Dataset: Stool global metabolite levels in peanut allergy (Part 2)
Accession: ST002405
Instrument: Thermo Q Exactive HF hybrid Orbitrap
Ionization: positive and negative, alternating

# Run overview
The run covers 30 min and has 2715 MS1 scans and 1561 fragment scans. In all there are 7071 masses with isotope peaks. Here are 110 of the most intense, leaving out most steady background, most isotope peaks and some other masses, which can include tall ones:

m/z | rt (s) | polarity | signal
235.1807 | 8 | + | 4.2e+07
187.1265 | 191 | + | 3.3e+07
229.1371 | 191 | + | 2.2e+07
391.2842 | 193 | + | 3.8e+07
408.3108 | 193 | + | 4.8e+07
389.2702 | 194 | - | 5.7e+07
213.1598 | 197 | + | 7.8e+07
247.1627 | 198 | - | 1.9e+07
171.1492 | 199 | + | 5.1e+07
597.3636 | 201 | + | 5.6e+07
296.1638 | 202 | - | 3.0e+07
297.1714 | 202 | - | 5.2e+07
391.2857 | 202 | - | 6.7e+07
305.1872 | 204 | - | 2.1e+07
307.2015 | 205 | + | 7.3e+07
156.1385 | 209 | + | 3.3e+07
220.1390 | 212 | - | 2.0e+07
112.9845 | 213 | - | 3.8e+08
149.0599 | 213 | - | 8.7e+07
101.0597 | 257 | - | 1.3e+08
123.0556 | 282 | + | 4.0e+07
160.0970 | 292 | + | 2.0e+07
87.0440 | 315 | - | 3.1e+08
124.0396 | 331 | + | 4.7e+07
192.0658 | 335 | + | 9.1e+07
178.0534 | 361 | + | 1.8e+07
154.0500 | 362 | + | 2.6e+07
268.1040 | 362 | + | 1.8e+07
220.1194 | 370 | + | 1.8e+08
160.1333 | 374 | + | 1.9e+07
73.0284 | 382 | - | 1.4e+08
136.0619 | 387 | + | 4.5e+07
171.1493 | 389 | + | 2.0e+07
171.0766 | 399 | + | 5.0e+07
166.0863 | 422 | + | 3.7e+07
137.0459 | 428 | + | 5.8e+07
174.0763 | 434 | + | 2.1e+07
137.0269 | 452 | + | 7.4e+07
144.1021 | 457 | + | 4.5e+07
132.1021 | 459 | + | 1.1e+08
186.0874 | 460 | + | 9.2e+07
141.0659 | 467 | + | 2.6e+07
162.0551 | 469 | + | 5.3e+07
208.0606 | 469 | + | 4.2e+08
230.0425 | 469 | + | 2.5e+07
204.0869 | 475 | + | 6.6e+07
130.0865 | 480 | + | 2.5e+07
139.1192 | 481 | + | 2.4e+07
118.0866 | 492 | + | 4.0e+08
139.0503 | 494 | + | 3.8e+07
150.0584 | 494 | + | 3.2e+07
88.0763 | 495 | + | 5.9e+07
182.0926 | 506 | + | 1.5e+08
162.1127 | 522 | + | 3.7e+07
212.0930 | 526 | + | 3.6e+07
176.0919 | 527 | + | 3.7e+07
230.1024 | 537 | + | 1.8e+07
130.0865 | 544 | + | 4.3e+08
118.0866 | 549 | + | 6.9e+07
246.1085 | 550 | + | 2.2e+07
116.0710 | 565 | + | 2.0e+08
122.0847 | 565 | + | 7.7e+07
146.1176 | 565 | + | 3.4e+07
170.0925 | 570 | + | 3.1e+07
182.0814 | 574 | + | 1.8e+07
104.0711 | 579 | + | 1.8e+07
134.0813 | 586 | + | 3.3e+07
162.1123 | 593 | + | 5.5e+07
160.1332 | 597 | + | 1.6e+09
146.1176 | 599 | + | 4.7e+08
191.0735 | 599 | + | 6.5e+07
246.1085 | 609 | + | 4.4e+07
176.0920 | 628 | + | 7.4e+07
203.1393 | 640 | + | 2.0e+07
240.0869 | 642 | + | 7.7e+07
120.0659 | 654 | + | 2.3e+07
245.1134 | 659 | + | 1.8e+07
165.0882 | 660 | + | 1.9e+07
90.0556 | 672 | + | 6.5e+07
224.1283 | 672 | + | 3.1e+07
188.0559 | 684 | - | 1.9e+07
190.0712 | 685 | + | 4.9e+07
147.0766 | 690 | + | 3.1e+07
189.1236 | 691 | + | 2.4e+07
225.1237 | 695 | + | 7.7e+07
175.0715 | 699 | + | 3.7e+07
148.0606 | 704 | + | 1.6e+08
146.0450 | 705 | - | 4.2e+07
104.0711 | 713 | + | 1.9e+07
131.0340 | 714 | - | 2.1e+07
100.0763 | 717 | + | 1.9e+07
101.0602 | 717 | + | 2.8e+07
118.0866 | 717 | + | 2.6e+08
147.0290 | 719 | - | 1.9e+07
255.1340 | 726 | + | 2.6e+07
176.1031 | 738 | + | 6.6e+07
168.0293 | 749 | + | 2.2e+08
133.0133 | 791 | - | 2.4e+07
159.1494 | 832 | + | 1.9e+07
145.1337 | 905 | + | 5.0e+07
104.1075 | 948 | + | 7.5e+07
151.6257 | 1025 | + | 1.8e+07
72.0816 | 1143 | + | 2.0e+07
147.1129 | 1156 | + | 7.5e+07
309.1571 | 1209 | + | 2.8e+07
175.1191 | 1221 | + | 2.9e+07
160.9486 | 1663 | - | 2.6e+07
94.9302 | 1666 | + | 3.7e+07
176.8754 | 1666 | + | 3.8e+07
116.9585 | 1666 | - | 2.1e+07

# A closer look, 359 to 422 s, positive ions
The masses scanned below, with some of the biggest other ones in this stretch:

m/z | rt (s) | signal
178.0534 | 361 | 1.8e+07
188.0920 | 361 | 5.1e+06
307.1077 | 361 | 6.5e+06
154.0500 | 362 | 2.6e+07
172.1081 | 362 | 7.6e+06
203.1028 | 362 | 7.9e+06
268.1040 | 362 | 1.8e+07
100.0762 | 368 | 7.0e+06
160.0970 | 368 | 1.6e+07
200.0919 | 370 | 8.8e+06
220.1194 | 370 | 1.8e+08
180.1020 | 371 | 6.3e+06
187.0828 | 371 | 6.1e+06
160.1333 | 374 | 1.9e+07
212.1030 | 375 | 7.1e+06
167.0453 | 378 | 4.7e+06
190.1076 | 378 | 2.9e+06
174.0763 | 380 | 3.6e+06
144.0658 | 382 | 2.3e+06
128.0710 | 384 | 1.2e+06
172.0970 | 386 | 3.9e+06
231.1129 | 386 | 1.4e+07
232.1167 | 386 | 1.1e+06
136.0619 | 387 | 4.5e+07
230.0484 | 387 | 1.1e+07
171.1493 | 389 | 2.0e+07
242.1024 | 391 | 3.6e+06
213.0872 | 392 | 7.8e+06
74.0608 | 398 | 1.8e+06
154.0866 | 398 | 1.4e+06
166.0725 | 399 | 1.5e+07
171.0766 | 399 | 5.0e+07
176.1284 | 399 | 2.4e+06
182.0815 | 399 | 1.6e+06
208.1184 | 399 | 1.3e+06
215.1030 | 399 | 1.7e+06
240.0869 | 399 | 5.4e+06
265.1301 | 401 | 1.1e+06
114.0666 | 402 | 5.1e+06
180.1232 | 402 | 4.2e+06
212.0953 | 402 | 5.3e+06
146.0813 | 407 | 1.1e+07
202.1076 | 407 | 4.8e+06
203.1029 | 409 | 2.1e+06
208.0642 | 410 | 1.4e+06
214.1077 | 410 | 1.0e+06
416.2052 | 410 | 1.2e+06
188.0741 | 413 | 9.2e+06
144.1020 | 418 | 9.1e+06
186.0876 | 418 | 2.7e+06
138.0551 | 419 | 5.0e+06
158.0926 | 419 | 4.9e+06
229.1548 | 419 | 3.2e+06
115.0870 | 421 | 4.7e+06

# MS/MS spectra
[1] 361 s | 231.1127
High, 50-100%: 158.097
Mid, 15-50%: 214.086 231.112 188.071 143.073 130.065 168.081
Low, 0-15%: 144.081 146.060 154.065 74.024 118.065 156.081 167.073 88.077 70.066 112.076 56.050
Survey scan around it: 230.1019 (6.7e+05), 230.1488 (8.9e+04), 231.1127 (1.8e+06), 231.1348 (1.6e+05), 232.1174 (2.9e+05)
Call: Putatively Tetrahydroharman-3-carboxylic acid (C13H14N2O2, [M+H]+): CC1NC(C(=O)O)Cc2c1[nH]c1ccccc21. Belongs to Alkaloids and derivatives / Harmala alkaloids.
Peak formulas, by exact mass: 56.050: C3H6N+; 74.024: C2H4NO2+; 118.065: C8H8N+; 130.065: C9H8N+ indolylmethyl (quinolinium); 143.073: C10H9N+•; 144.081: C10H10N+; 146.060: C9H8NO+; 154.065: C11H8N+; 156.081: C11H10N+; 158.097: C11H12N+; 168.081: C12H10N+; 188.071: C11H10NO2+; 214.086: C13H12NO2+; 231.112: C13H15N2O2+ (precursor)

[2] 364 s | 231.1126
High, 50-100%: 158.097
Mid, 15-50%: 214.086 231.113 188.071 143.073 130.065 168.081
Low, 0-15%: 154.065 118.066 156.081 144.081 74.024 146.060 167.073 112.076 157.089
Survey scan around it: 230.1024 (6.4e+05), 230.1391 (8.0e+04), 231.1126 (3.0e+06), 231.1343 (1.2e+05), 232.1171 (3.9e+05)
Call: Neutral formula C13H14N2O2 ([M+H]+); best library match Tetrahydroharman-3-carboxylic acid, SMILES CC1NC(C(=O)O)Cc2c1[nH]c1ccccc21. Belongs to Harmala alkaloids.
Peak formulas, by exact mass: 74.024: C2H4NO2+; 118.066: C8H8N+; 130.065: C9H8N+ indolylmethyl (quinolinium); 143.073: C10H9N+•; 144.081: C10H10N+; 146.060: C9H8NO+; 154.065: C11H8N+; 156.081: C11H10N+; 158.097: C11H12N+; 168.081: C12H10N+; 188.071: C11H10NO2+; 214.086: C13H12NO2+; 231.113: C13H15N2O2+ (precursor)

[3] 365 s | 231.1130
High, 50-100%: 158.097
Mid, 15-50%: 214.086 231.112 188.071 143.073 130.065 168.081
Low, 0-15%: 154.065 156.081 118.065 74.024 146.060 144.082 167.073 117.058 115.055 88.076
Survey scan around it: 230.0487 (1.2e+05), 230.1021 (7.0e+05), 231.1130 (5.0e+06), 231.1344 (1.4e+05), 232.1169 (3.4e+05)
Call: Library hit: Tetrahydroharman-3-carboxylic acid; C13H14N2O2; [M+H]+; CC1NC(C(=O)O)Cc2c1[nH]c1ccccc21. (Harmala alkaloids).
Peak formulas, by exact mass: 74.024: C2H4NO2+; 115.055: C9H7+; 118.065: C8H8N+; 130.065: C9H8N+ indolylmethyl (quinolinium); 143.073: C10H9N+•; 144.082: C10H10N+; 146.060: C9H8NO+; 154.065: C11H8N+; 156.081: C11H10N+; 158.097: C11H12N+; 168.081: C12H10N+; 188.071: C11H10NO2+; 214.086: C13H12NO2+; 231.112: C13H15N2O2+ (precursor)

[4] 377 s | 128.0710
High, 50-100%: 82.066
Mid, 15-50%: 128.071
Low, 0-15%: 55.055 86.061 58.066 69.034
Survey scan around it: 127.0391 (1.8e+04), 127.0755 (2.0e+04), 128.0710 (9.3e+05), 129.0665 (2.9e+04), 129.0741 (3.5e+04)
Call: The ion is C6H10NO2+.
Candidates, with the chance of each: 0.16 O=C(O)C1=NCCCC1 as [M+H]+; 0.07 Isoguvacine, O=C(O)C1=CCNCC1 as [M+H]+; 0.04 O=C(O)C1CCC(O)CN1 as [M+H-H2O]+; 0.04 4-Methylene-proline, C=C1CNC(C(=O)O)C1 as [M+H]+; 0.69 not listed
Peak formulas, by exact mass: 55.055: C4H7+; 58.066: C3H8N+; 82.066: C5H8N+; 86.061: C4H8NO+; 128.071: C6H10NO2+ (precursor)

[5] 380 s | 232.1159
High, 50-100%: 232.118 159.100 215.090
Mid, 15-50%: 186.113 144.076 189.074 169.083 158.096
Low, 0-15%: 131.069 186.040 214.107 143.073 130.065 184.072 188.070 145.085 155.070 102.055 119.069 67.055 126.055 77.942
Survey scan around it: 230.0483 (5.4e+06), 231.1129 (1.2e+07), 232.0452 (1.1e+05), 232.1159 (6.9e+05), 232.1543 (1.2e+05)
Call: The ion is C13H15N2O2+. What was isolated is the M+1 isotope of that ion.

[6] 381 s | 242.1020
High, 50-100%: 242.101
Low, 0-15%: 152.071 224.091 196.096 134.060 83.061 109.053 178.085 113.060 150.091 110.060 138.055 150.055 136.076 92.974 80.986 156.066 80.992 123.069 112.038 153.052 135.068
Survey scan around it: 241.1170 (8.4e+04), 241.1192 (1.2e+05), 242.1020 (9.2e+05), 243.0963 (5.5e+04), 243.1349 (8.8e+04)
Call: Losses from the precursor: H2O to 224.091, CH2O2 to 196.096, CH2O2 + H2O to 178.085, C5H7NO3 to 113.060. Fragments with one fitting formula: 83.061 C4H7N2+. No confident formula. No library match.

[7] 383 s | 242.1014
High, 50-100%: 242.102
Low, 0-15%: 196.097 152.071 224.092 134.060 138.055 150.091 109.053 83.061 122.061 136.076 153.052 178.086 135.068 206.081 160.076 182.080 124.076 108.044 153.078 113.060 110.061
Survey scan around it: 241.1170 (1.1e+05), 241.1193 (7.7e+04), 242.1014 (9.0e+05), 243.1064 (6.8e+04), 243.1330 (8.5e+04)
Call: The ion is C9H17NNaO5+. A better scan would help confirm this.
Peak formulas, by exact mass: 108.044: C6H6NO+; 109.053: C6H7NO+•; 110.061: C6H8NO+; 113.060: C6H9O2+; 122.061: C7H8NO+; 124.076: C7H10NO+; 134.060: C8H8NO+; 136.076: C8H10NO+; 138.055: C7H8NO2+; 150.091: C9H12NO+; 152.071: C8H10NO2+; 153.052: C6H10NaO3+; 242.102: C9H17NNaO5+ (precursor)

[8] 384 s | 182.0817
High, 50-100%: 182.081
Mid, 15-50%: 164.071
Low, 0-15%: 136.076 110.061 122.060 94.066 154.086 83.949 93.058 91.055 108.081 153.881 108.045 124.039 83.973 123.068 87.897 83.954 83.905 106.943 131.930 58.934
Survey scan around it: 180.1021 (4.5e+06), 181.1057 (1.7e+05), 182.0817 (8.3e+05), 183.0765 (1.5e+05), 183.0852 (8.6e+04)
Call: The ion is C9H12NO3+.
Peak formulas, by exact mass: 91.055: C7H7+; 93.058: C6H7N+•; 94.066: C6H8N+; 108.045: C6H6NO+; 108.081: C7H10N+; 110.061: C6H8NO+; 122.060: C7H8NO+; 124.039: C6H6NO2+; 136.076: C8H10NO+; 154.086: C8H12NO2+; 164.071: C9H10NO2+; 182.081: C9H12NO3+ (precursor)

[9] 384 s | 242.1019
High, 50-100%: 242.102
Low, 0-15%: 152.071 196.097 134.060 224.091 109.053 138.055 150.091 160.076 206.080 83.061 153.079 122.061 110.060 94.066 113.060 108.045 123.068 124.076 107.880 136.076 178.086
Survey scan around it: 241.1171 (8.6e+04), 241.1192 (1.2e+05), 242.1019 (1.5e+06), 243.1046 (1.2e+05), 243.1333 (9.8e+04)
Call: Losses from the precursor: H2O to 224.091, CH2O2 to 196.097. Fragments with one fitting formula: 138.055 C7H8NO2+, 122.061 C7H8NO+, 110.060 C6H8NO+, 94.066 C6H8N+, 83.061 C4H7N2+. No confident formula. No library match.

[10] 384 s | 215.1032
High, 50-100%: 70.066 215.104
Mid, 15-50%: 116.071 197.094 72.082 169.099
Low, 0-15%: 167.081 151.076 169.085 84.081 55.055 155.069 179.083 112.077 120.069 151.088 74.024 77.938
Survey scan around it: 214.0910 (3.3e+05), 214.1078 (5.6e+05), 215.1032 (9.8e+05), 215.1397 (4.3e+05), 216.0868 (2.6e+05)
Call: Likely formula C9H14N2O4 ([M+H]+, ion C9H15N2O4+).
Peak formulas, by exact mass: 55.055: C4H7+; 70.066: C4H8N+; 72.082: C4H10N+; 84.081: C5H10N+; 116.071: C5H10NO2+; 167.081: C8H11N2O2+; 215.104: C9H15N2O4+ (precursor)

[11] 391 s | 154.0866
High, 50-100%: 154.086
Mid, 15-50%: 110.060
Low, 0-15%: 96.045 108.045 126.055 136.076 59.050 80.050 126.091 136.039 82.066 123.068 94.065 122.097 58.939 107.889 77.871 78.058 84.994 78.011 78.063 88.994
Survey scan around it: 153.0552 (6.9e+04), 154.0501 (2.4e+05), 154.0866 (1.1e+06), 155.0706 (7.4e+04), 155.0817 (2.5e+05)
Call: Comes out with scan 8, which has this ion among its fragments, so it may be a piece formed before the scan. Going by this scan only: The ion is C8H12NO2+.
Peak formulas, by exact mass: 59.050: C3H7O+; 80.050: C5H6N+; 82.066: C5H8N+; 94.065: C6H8N+; 96.045: C5H6NO+; 108.045: C6H6NO+; 110.060: C6H8NO+; 126.055: C6H8NO2+; 126.091: C7H12NO+; 136.076: C8H10NO+; 154.086: C8H12NO2+ (precursor)

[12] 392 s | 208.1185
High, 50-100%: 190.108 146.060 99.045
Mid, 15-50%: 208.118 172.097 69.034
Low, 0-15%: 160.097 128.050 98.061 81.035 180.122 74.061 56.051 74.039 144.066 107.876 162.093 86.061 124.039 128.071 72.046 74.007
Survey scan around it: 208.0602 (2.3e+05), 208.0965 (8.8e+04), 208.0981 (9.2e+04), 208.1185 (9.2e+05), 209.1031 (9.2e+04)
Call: Likely formula C8H17NO5 ([M+H]+, ion C8H18NO5+).
Peak formulas, by exact mass: 56.051: C3H6N+; 69.034: C4H5O+; 81.035: C5H5O+; 98.061: C5H8NO+; 99.045: C5H7O2+; 160.097: C7H14NO3+; 172.097: C8H14NO3+; 180.122: C7H18NO4+; 190.108: C8H16NO4+; 208.118: C8H18NO5+ (precursor)

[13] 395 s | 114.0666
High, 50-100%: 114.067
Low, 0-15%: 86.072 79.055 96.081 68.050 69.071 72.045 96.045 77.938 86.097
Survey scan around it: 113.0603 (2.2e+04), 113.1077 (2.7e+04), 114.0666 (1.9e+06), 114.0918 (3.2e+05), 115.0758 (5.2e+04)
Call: Likely Creatinine, CN1CC(=O)NC1=N (C4H7N3O, [M+H]+).

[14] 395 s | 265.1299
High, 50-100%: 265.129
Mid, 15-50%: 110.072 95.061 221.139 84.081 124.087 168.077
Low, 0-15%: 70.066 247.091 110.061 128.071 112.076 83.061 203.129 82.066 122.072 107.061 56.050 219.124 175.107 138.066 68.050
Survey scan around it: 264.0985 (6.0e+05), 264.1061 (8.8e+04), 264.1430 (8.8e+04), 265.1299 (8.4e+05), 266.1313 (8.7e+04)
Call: Tentative composition C12H17N4O3+.
Peak formulas, by exact mass: 56.050: C3H6N+; 68.050: C4H6N+; 70.066: C4H8N+; 82.066: C5H8N+; 83.061: C4H7N2+; 84.081: C5H10N+; 95.061: C5H7N2+; 107.061: C6H7N2+; 110.061: C6H8NO+; 110.072: C5H8N3+; 122.072: C6H8N3+; 124.087: C6H10N3+; 128.071: C6H10NO2+; 138.066: C6H8N3O+; 168.077: C7H10N3O2+; 203.129: C11H15N4+; 219.124: C11H15N4O+; 265.129: C12H17N4O3+ (precursor)

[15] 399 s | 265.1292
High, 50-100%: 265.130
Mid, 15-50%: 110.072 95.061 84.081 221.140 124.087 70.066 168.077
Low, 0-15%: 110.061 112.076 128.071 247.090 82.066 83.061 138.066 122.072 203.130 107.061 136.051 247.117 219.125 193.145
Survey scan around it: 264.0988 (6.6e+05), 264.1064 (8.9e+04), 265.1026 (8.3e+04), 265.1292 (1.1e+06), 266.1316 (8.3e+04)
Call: Tentative composition C12H17N4O3+.
Peak formulas, by exact mass: 70.066: C4H8N+; 82.066: C5H8N+; 83.061: C4H7N2+; 84.081: C5H10N+; 95.061: C5H7N2+; 107.061: C6H7N2+; 110.061: C6H8NO+; 110.072: C5H8N3+; 122.072: C6H8N3+; 124.087: C6H10N3+; 128.071: C6H10NO2+; 136.051: C6H6N3O+; 138.066: C6H8N3O+; 168.077: C7H10N3O2+; 193.145: C10H17N4+; 203.130: C11H15N4+; 219.125: C11H15N4O+; 265.130: C12H17N4O3+ (precursor)

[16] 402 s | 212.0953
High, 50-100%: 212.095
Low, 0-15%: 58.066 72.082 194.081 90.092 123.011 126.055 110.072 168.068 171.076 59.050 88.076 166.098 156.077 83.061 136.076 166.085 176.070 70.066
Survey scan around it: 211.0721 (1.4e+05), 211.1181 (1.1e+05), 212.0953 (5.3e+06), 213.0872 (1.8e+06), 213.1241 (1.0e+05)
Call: Tentative composition C7H18NO4S+. Class: Organic sulfonic acids and derivatives. A better scan would help confirm this.
Candidates for C7H17NO4S [M+H]+, with the chance of each: 0.16 C[N+](C)(CCO)CCCS(=O)(=O)[O-]; 0.84 not listed
Peak formulas, by exact mass: 58.066: C3H8N+; 59.050: C3H7O+; 70.066: C4H8N+; 72.082: C4H10N+; 88.076: C4H10NO+; 90.092: C4H12NO+; 123.011: C3H7O3S+; 126.055: C6H8NO2+; 168.068: C5H14NO3S+; 212.095: C7H18NO4S+ (precursor)

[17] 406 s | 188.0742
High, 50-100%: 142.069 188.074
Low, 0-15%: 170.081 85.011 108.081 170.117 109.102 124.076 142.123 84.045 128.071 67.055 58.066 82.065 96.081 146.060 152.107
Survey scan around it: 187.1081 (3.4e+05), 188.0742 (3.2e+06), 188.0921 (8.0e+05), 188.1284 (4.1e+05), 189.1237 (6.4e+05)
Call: Likely formula C8H13NO2S ([M+H]+, ion C8H14NO2S+). Class: Carboxylic acids and derivatives.
Candidates for C8H13NO2S [M+H]+, with the chance of each: 0.07 CCC(C(=O)O)N1CCCC1=S (in silico); 0.04 1-thia-4-azaspiro[4.4]nonane-3-carboxylic acid, O=C(O)C1CSC2(CCCC2)N1; 0.03 2-butan-2-yl-4,5-dihydro-1,3-thiazole-4-carboxylic acid, CCC(C)C1=NC(C(=O)O)CS1; 0.86 not listed
Peak formulas, by exact mass: 85.011: C4H5S+; 108.081: C7H10N+; 109.102: C8H13+; 142.069: C7H12NS+; 188.074: C8H14NO2S+ (precursor)

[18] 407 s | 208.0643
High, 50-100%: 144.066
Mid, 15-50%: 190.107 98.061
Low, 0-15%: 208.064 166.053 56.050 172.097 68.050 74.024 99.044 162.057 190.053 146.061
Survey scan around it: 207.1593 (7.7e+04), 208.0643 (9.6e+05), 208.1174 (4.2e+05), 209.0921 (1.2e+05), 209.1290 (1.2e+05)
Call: Tentatively N-Acetylmethionine sulfoxide, CC(=O)NC(CCS(C)=O)C(=O)O (C7H13NO4S, [M+H]+). Class: Carboxylic acids and derivatives.
Candidates for C7H13NO4S [M+H]+, with the chance of each: 0.53 N-Acetylmethionine sulfoxide, CC(=O)NC(CCS(C)=O)C(=O)O; 0.47 not listed
Peak formulas, by exact mass: 56.050: C3H6N+; 68.050: C4H6N+; 74.024: C2H4NO2+; 98.061: C5H8NO+; 99.044: C5H7O2+; 144.066: C6H10NO3+; 166.053: C5H12NO3S+; 190.053: C7H12NO3S+; 208.064: C7H14NO4S+ (precursor)

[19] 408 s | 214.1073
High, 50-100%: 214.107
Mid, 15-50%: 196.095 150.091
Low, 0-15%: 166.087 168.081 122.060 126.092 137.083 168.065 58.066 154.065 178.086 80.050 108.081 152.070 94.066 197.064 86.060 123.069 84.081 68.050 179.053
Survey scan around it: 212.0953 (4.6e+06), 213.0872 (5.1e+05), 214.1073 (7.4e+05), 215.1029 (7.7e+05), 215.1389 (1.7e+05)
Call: The ion is C10H16NO4+.
Peak formulas, by exact mass: 58.066: C3H8N+; 68.050: C4H6N+; 80.050: C5H6N+; 84.081: C5H10N+; 86.060: C4H8NO+; 94.066: C6H8N+; 108.081: C7H10N+; 122.060: C7H8NO+; 126.092: C7H12NO+; 137.083: C8H11NO+•; 150.091: C9H12NO+; 152.070: C8H10NO2+; 166.087: C9H12NO2+; 168.065: C8H10NO3+; 178.086: C10H12NO2+; 214.107: C10H16NO4+ (precursor)

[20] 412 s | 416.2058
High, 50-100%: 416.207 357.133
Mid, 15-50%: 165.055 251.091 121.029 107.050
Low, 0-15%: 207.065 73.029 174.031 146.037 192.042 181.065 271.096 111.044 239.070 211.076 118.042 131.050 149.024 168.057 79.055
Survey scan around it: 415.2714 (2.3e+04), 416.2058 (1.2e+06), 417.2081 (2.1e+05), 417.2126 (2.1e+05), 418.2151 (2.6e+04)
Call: Tentative composition C23H30NO6+.
Peak formulas, by exact mass: 73.029: C3H5O2+; 107.050: C7H7O+; 111.044: C6H7O2+; 121.029: C7H5O2+; 165.055: C9H9O3+; 174.031: C10H6O3+•; 181.065: C13H9O+; 207.065: C11H11O4+; 239.070: C15H11O3+; 251.091: C13H15O5+; 271.096: C16H15O4+; 357.133: C20H21O6+; 416.207: C23H30NO6+ (precursor)

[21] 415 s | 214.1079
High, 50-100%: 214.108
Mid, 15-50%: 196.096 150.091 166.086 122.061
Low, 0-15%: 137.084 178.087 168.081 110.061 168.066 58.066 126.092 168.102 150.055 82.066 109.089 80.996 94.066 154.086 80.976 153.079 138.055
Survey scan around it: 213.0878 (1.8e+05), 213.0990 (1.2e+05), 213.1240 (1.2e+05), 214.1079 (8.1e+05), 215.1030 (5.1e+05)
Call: The ion is C10H16NO4+.
Peak formulas, by exact mass: 58.066: C3H8N+; 82.066: C5H8N+; 94.066: C6H8N+; 110.061: C6H8NO+; 122.061: C7H8NO+; 126.092: C7H12NO+; 137.084: C8H11NO+•; 138.055: C7H8NO2+; 150.055: C8H8NO2+; 150.091: C9H12NO+; 154.086: C8H12NO2+; 166.086: C9H12NO2+; 168.066: C8H10NO3+; 168.102: C9H14NO2+; 178.087: C10H12NO2+; 196.096: C10H14NO3+; 214.108: C10H16NO4+ (precursor)

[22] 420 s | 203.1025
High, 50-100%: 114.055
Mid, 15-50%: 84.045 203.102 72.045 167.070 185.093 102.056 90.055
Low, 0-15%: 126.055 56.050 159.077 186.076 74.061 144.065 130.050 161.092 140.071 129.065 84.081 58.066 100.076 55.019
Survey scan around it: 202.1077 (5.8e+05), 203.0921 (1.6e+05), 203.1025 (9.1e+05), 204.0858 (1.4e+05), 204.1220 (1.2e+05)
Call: The ion is C8H15N2O4+. Class: Carboxylic acids and derivatives.
Peak formulas, by exact mass: 56.050: C3H6N+; 58.066: C3H8N+; 72.045: C3H6NO+; 74.061: C3H8NO+; 84.045: C4H6NO+; 84.081: C5H10N+; 90.055: C3H8NO2+; 102.056: C4H8NO2+; 114.055: C5H8NO2+; 126.055: C6H8NO2+; 129.065: C5H9N2O2+; 130.050: C5H8NO3+; 140.071: C7H10NO2+; 144.065: C6H10NO3+; 159.077: C6H11N2O3+; 161.092: C6H13N2O3+; 185.093: C8H13N2O3+; 186.076: C8H12NO4+; 203.102: C8H15N2O4+ (precursor)

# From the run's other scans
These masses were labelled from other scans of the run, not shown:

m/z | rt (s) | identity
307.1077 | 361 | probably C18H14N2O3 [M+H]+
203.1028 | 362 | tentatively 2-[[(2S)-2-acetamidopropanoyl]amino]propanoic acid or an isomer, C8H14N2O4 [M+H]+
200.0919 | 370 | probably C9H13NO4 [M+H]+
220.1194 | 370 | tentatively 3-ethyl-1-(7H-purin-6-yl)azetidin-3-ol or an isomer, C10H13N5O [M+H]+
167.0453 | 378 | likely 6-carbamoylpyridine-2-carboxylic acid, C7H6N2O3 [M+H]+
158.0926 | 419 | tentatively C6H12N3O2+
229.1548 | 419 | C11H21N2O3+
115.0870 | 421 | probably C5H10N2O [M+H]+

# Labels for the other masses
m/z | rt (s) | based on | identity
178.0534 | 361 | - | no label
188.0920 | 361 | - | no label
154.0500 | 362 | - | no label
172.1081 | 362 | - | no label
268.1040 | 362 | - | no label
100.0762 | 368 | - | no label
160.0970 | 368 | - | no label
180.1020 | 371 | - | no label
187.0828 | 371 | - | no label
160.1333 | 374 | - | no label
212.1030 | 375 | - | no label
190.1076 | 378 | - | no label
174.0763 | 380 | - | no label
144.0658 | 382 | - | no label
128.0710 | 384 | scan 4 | C6H10NO2+
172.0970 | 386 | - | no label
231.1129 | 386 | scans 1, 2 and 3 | putatively Tetrahydroharman-3-carboxylic acid, C13H14N2O2 [M+H]+
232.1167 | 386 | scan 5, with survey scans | probably an isotope peak of 231.1129
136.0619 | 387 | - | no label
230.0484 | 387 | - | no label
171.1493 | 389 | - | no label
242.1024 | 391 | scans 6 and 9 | no label
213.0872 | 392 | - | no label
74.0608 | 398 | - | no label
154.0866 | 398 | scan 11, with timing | C8H12NO2+, probably an in-source fragment of the molecule that gives 182.0815 (C9H12NO3+)
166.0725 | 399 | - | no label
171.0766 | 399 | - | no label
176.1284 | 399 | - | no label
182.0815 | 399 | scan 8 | C9H12NO3+
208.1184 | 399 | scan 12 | probably C8H17NO5 [M+H]+
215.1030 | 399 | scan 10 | probably C9H14N2O4 [M+H]+
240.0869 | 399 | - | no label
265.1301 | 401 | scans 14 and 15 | tentatively C12H17N4O3+
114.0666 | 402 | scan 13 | likely Creatinine, C4H7N3O [M+H]+
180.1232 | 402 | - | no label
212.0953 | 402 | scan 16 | tentatively C7H18NO4S+
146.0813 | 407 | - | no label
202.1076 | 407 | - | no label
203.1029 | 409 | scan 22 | C8H15N2O4+
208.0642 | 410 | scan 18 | tentatively N-Acetylmethionine sulfoxide, C7H13NO4S [M+H]+
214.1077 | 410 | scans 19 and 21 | C10H16NO4+
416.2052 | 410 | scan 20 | tentatively C23H30NO6+
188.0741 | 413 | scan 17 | probably C8H13NO2S [M+H]+
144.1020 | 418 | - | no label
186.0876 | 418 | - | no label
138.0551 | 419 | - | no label